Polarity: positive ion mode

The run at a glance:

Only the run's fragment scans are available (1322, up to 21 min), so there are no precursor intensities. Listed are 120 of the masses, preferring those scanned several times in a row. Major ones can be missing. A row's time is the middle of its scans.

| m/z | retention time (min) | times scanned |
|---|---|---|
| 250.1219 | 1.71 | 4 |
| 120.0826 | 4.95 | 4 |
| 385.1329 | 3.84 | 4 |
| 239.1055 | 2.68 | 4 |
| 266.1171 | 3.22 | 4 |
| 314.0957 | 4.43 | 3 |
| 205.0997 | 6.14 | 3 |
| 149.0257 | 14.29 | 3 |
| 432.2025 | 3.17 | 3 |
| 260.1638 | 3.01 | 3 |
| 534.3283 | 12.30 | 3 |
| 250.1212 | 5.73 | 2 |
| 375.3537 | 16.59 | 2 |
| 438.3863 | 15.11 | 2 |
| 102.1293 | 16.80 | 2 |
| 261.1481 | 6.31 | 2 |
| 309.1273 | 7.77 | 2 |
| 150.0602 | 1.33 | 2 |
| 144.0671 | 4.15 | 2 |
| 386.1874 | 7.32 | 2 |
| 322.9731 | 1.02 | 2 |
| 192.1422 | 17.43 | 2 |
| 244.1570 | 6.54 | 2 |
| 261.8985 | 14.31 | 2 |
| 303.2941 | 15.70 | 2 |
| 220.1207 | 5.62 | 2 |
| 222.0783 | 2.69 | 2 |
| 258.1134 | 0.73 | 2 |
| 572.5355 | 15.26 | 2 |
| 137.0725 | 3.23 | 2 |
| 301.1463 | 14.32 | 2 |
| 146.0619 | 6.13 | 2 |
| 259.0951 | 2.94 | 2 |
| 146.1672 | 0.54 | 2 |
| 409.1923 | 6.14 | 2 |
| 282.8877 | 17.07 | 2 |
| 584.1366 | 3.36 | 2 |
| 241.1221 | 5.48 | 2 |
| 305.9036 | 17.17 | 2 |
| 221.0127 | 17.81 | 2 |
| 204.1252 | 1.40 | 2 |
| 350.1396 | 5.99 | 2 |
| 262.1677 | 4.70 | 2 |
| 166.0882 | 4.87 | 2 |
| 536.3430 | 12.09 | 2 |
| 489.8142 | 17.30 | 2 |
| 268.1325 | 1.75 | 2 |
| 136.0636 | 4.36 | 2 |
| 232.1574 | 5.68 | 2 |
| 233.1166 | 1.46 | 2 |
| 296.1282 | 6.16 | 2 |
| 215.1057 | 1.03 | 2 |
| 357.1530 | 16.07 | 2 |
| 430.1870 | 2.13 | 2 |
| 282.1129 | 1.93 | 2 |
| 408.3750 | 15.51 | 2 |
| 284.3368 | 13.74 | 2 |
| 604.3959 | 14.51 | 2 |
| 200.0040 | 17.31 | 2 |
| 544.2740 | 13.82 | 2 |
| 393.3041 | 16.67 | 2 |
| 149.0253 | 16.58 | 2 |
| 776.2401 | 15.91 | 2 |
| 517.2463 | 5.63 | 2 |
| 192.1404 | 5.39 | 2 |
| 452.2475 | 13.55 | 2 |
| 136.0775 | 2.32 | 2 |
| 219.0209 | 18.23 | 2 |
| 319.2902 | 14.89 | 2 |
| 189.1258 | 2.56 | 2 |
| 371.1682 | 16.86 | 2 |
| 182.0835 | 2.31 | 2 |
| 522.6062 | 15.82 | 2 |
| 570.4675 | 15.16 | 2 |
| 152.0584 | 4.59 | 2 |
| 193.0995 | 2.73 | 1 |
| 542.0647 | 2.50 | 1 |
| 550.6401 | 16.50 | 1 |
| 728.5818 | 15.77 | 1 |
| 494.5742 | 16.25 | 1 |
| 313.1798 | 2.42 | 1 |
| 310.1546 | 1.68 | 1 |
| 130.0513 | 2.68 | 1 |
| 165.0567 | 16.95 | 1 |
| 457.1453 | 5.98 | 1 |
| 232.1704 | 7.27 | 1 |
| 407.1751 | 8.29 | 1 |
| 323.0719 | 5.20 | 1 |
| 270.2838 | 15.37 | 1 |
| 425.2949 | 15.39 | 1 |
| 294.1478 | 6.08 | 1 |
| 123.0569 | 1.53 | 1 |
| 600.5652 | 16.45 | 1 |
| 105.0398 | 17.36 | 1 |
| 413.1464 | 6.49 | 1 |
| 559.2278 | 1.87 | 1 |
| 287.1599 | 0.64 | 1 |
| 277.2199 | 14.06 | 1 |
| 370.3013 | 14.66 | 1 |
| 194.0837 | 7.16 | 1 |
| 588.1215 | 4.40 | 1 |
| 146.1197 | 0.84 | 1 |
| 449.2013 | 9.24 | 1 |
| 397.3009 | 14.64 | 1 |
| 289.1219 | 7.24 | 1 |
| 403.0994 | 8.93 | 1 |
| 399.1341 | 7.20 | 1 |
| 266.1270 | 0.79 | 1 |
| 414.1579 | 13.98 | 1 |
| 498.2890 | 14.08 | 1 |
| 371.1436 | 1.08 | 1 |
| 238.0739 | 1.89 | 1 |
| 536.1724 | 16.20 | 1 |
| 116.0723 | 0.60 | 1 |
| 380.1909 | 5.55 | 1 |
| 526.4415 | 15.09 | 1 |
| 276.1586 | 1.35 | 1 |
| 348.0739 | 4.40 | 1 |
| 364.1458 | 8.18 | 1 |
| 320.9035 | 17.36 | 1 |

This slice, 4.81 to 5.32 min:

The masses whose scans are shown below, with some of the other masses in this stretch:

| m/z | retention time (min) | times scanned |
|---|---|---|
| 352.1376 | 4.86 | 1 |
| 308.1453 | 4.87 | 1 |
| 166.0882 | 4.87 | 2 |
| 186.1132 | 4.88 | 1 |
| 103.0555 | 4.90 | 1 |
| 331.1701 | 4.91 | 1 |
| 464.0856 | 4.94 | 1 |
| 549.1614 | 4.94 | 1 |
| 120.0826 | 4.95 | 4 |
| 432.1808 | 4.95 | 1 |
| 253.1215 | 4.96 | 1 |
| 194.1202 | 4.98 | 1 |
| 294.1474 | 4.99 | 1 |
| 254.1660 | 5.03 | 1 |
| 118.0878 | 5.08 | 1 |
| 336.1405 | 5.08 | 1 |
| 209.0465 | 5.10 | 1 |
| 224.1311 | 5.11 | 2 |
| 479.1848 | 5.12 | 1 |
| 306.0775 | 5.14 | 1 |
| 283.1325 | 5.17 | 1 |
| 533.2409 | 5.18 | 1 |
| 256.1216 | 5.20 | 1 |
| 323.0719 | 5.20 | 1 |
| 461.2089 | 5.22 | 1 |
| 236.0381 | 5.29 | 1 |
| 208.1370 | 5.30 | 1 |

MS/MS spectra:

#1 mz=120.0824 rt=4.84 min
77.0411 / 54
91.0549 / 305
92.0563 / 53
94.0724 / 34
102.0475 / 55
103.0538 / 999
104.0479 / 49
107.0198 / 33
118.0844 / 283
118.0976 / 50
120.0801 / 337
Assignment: Ion formula C8H10N+; adduct and structure open. This scan alone may not settle the call.
Peak formulas, by exact mass:
91.0549: C7H7+ (CH3N lost)
103.0538: C8H7+ (NH3 lost)
104.0479: C7H6N+ (CH4 lost)
120.0801: C8H10N+ (precursor)

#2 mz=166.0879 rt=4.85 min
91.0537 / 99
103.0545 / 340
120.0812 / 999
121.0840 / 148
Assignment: Putatively Phenylalanine (C9H11NO2, [M+H]+): NC(Cc1ccccc1)C(=O)O. (Organic acids and derivatives / Carboxylic acids and derivatives).
Peak formulas, by exact mass:
91.0537: C7H7+ benzyl/tropylium
103.0545: C8H7+ (CH5NO2 lost)
120.0812: C8H10N+ phenylalanine immonium

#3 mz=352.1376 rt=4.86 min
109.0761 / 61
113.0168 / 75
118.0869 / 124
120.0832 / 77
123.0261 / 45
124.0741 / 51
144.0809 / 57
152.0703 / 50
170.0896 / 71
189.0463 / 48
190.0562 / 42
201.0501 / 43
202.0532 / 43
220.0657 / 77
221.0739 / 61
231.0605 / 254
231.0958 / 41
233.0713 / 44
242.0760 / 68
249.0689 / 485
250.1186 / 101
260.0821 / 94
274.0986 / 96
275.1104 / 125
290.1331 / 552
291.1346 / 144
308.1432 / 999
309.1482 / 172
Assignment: Precursor loses CO2 to 308.1432. Fragments with one fitting formula: 118.0869 C5H12NO2+.

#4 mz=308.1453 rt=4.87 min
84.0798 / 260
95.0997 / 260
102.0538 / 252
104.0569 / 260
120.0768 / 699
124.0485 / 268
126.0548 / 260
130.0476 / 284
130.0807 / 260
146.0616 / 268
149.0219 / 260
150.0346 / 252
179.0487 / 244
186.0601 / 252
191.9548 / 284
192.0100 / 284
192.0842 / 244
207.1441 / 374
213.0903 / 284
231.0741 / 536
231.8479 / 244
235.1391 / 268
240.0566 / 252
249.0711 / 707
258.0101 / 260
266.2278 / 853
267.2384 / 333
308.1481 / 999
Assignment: Precursor loses C3H9N to 249.0711. Fragments with one fitting formula: 102.0538 C4H8NO2+, 84.0798 C5H10N+.

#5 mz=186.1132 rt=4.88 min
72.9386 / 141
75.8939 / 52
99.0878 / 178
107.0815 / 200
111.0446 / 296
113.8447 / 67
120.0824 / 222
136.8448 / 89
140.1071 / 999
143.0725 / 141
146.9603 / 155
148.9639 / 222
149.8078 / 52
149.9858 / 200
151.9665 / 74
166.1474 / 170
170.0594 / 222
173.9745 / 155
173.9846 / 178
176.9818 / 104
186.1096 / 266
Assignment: Ion formula probably C9H16NO3+.

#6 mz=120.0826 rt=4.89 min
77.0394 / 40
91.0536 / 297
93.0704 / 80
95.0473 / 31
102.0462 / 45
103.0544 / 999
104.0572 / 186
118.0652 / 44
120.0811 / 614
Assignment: Ion formula C8H10N+; adduct and structure open. May be an in-source fragment.
Peak formulas, by exact mass:
77.0394: C6H5+ (C2H5N lost)
91.0536: C7H7+ (CH3N lost)
93.0704: C7H9+ (HCN lost)
103.0544: C8H7+ (NH3 lost)
120.0811: C8H10N+ (precursor)

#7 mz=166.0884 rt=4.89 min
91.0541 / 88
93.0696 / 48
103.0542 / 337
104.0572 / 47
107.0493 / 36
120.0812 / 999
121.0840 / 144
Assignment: Phenylalanine, NC(Cc1ccccc1)C(=O)O; C9H11NO2, [M+H]+. No standard was run. Likely class: Carboxylic acids and derivatives.
Chance of each structure for C9H11NO2 [M+H]+:
Phenylalanine, NC(Cc1ccccc1)C(=O)O 94%
something else 6%
Peak formulas, by exact mass:
91.0541: C7H7+ benzyl/tropylium
93.0696: C7H9+ (*Cc1ccccc1)
103.0542: C8H7+ (CH5NO2 lost)
120.0812: C8H10N+ phenylalanine immonium

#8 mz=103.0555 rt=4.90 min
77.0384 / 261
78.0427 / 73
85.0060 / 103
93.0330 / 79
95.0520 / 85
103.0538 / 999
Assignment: Ion formula probably C8H7+. May be an in-source fragment.

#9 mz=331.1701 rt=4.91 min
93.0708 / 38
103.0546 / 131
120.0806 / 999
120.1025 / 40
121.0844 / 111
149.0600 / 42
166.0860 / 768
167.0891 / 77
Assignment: Comes out with scan 2, and together they fit one molecule, C9H11NO2, as [M+H]+ there and [2M+H]+ here. That would make the ion C18H23N2O4+.
Peak formulas, by exact mass:
103.0546: C8H7+
120.0806: C8H10N+
149.0600: C9H9O2+
166.0860: C9H12NO2+

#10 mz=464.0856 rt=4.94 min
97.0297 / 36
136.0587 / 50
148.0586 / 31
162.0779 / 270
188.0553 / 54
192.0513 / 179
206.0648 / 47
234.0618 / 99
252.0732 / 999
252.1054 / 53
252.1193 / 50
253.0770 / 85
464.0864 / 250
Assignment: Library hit: 2-[[9-[(2S,3S,4R,5R)-3,4-dihydroxy-5-(phosphonooxymethyl)oxolan-2-yl]purin-6-yl]amino]butanedioic acid; C14H18N5O11P; [M+H]+; O=C(O)CC(Nc1ncnc2c1ncn2C1OC(COP(=O)(O)O)C(O)C1O)C(=O)O. Belongs to Nucleosides, nucleotides, and analogues > Purine nucleotides.
Peak formulas, by exact mass:
97.0297: C5H5O2+
464.0864: C14H19N5O11P+ (precursor)

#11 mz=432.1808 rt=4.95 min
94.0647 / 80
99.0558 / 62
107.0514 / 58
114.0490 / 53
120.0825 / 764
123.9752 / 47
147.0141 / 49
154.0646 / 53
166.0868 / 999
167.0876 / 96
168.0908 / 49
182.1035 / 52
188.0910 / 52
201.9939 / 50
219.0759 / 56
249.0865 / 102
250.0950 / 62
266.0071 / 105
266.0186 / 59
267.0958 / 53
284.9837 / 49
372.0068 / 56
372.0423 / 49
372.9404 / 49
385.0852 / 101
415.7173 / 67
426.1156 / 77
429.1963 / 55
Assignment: Ion formula probably C21H26N3O7+.
Peak formulas, by exact mass:
94.0647: C6H8N+
99.0558: C4H7N2O+
120.0825: C8H10N+
154.0646: C11H8N+
166.0868: C9H12NO2+
182.1035: C6H16NO5+
188.0910: C8H14NO4+
219.0759: C11H11N2O3+
249.0865: C12H13N2O4+
267.0958: C12H15N2O5+

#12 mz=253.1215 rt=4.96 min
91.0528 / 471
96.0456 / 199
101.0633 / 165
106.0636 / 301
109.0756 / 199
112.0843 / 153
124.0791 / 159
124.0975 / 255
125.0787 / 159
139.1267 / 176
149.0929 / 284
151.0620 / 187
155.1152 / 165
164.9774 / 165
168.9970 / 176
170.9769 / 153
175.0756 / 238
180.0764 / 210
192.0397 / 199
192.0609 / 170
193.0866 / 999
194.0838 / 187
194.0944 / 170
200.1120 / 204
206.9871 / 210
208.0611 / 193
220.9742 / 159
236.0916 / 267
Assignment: Precursor loses NH3 to 236.0916, C2H7N to 208.0611. Candidate ion formulas, none certain: C12H17N2O4+, score 0.81. Top candidate: [M+H]+ of C12H16N2O4. If C12H17N2O4+: assigned ions: 236.0916 C12H14NO4+, 208.0611 C10H10NO4+, 193.0866 C11H13O3+, 175.0756 C11H11O2+, 149.0929 C5H13N2O3+, 109.0756 C6H9N2+, 106.0636 C7H8N+, 96.0456 C5H6NO+, 91.0528 C7H7+.

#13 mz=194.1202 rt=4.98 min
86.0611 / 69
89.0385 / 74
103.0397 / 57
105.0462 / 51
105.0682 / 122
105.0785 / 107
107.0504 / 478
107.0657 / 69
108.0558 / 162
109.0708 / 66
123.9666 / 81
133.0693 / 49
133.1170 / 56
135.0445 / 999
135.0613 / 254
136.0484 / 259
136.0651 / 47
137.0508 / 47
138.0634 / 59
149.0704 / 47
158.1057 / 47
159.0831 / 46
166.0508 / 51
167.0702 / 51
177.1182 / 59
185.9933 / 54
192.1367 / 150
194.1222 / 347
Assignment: Likely formula C11H15NO2 ([M+H]+, ion C11H16NO2+).
Peak formulas, by exact mass:
86.0611: C4H8NO+
89.0385: C7H5+
105.0682: C8H9+ (C3H7NO2 lost)
107.0504: C7H7O+ (C4H9NO lost)
135.0445: C8H7O2+ (C3H9N lost)

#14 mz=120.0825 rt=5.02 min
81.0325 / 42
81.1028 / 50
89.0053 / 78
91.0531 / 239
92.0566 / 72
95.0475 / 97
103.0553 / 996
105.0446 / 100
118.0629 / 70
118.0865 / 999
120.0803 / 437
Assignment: Ion formula C8H10N+; adduct and structure open. This scan alone may not settle the call.
Peak formulas, by exact mass:
91.0531: C7H7+ (CH3N lost)
103.0553: C8H7+ (NH3 lost)
120.0803: C8H10N+ (precursor)

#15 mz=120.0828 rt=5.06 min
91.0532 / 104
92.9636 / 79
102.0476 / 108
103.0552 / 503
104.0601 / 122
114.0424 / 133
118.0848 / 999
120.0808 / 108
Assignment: Ion formula C8H10N+; adduct and structure open. Much of the strong signal is not assigned to this ion.

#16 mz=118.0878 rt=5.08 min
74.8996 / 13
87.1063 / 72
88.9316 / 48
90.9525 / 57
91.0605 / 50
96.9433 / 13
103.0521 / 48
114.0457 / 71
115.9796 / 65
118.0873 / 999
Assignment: Ion formula probably C5H12NO2+.

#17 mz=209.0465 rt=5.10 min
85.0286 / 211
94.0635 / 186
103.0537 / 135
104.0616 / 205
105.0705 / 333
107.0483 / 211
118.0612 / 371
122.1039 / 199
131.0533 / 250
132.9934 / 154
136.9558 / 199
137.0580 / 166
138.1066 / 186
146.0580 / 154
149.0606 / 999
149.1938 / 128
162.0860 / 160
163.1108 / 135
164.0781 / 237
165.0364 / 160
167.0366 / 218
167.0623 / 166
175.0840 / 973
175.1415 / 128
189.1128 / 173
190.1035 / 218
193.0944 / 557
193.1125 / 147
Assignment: Ion formula probably C10H9O5+. Much of the strong signal is not assigned to this ion.

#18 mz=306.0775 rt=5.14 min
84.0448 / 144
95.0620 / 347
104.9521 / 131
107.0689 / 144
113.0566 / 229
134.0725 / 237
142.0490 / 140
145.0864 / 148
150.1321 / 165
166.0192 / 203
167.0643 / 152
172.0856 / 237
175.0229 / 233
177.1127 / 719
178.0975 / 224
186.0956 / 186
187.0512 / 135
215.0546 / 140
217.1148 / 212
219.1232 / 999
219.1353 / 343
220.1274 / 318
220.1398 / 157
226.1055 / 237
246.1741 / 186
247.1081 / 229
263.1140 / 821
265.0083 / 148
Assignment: Fragments with one fitting formula: 107.0689 C4H11O3+, 95.0620 C5H7N2+.

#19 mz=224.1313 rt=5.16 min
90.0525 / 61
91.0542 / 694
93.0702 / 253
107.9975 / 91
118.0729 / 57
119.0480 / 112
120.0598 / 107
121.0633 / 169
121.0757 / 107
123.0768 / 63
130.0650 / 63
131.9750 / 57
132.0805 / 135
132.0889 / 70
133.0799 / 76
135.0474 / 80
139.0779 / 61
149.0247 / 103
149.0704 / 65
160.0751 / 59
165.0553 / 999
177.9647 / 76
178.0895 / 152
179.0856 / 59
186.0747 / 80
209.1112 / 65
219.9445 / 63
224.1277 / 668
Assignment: Ion formula probably C12H18NO3+.
Peak formulas, by exact mass:
91.0542: C7H7+
93.0702: C7H9+
119.0480: C8H7O+
121.0633: C8H9O+
130.0650: C9H8N+
132.0805: C9H10N+ (C3H8O3 lost)
160.0751: C10H10NO+
165.0553: C9H9O3+ (C3H9N lost)
224.1277: C12H18NO3+ (precursor)

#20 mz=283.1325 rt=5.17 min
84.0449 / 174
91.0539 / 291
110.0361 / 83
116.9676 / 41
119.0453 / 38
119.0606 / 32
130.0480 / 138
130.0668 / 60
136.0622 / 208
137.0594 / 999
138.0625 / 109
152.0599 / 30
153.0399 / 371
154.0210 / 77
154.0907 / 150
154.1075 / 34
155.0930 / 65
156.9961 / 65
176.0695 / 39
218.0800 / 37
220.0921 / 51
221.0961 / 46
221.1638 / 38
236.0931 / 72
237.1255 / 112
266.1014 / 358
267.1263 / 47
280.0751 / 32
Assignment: Ion formula probably C13H19N2O5+.
Peak formulas, by exact mass:
84.0449: C4H6NO+
91.0539: C7H7+
130.0668: C9H8N+
136.0622: C4H10NO4+
137.0594: C8H9O2+
236.0931: C12H14NO4+ (CH5NO lost)
237.1255: C12H17N2O3+ (CH2O2 lost)
266.1014: C13H16NO5+ (NH3 lost)

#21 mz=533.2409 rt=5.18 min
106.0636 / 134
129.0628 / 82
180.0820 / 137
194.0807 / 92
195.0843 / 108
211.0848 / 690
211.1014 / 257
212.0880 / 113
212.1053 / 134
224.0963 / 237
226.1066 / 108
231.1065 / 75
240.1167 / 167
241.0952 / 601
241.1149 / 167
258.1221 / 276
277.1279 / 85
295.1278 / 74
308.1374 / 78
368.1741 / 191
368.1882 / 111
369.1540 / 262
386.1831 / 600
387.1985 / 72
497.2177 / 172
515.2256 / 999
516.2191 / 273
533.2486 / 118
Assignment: Ion C32H32F3N2O2+; neutral C32H31F3N2O2, RDBE 17; structure open.
Peak formulas, by exact mass:
106.0636: C7H8N+
129.0628: C3H8F3N2+
194.0807: C8H11F3NO+
211.0848: C13H11N2O+
212.1053: C14H14NO+
240.1167: C16H15FN+
497.2177: C32H28F3N2+ (2 H2O lost)
515.2256: C32H30F3N2O+ (H2O lost)
516.2191: C32H29F3NO2+ (NH3 lost)

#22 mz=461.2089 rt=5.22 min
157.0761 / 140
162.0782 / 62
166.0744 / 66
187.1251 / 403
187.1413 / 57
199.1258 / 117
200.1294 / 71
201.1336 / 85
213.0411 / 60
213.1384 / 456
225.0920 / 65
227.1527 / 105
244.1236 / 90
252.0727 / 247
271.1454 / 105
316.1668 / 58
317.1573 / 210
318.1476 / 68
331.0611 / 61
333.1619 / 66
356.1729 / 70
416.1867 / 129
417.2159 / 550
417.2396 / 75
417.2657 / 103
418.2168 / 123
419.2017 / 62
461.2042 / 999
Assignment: Precursor loses CO2 to 417.2159, CH3NO to 416.1867. Candidate ion formulas, none certain: C20H34N2O8P+, score 0.33; C19H33N4O7S+, score 0.10; C22H29N4O7+, score 0.09.

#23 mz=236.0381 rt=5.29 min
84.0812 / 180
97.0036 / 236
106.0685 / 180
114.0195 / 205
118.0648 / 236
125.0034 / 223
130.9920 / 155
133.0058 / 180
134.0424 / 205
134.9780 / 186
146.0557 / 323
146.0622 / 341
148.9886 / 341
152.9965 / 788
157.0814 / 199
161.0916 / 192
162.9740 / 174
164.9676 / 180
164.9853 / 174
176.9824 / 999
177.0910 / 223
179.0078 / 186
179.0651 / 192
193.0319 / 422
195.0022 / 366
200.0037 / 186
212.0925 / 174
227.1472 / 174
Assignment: Precursor loses HNCO to 193.0319.

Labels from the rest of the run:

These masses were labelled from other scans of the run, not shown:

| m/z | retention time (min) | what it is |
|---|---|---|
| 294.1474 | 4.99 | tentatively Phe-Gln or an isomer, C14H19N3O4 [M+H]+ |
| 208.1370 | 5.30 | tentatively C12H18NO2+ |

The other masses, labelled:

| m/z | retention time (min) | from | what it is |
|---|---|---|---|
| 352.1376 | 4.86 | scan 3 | not assigned |
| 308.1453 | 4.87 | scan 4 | not assigned |
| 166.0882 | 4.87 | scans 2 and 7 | putatively Phenylalanine, C9H11NO2 [M+H]+ |
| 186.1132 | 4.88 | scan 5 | tentatively C9H16NO3+ |
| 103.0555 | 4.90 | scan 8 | tentatively C8H7+ |
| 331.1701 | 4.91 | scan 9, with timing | probably [2M+H]+ of the molecule that gives 166.0882 (putatively Phenylalanine) |
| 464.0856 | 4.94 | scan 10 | putatively 2-[[9-[(2S,3S,4R,5R)-3,4-dihydroxy-5-(phosphonooxymethyl)oxolan-2-yl]purin-6-yl]amino]butanedioic acid, C14H18N5O11P [M+H]+ |
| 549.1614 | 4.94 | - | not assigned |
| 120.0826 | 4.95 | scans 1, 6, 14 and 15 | probably C8H10N+ |
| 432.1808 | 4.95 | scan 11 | tentatively C21H26N3O7+ |
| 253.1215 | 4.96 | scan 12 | not assigned |
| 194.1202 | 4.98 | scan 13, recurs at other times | probably C11H15NO2 [M+H]+ (perhaps background, or a peak's tail) |
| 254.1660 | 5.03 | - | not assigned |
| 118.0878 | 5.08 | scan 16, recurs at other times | tentatively C5H12NO2+ (perhaps background, or a peak's tail) |
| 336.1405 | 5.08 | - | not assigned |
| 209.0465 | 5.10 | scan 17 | tentatively C10H9O5+ (the spectrum may be mixed) |
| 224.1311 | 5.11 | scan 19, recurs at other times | tentatively C12H18NO3+ (perhaps background, or a peak's tail) |
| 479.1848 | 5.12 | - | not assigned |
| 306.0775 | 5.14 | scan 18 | not assigned |
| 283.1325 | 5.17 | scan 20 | tentatively C13H19N2O5+ |
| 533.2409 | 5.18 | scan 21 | C32H32F3N2O2+ |
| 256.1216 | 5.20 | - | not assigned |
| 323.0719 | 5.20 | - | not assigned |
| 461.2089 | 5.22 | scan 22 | not assigned |
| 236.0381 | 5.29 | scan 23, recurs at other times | not assigned (perhaps background, or a peak's tail) |

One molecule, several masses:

- At 4.87 min, 2 masses probably come from one molecule, putatively Phenylalanine (C9H11NO2): 166.0882 [M+H]+ and 331.1701 [2M+H]+.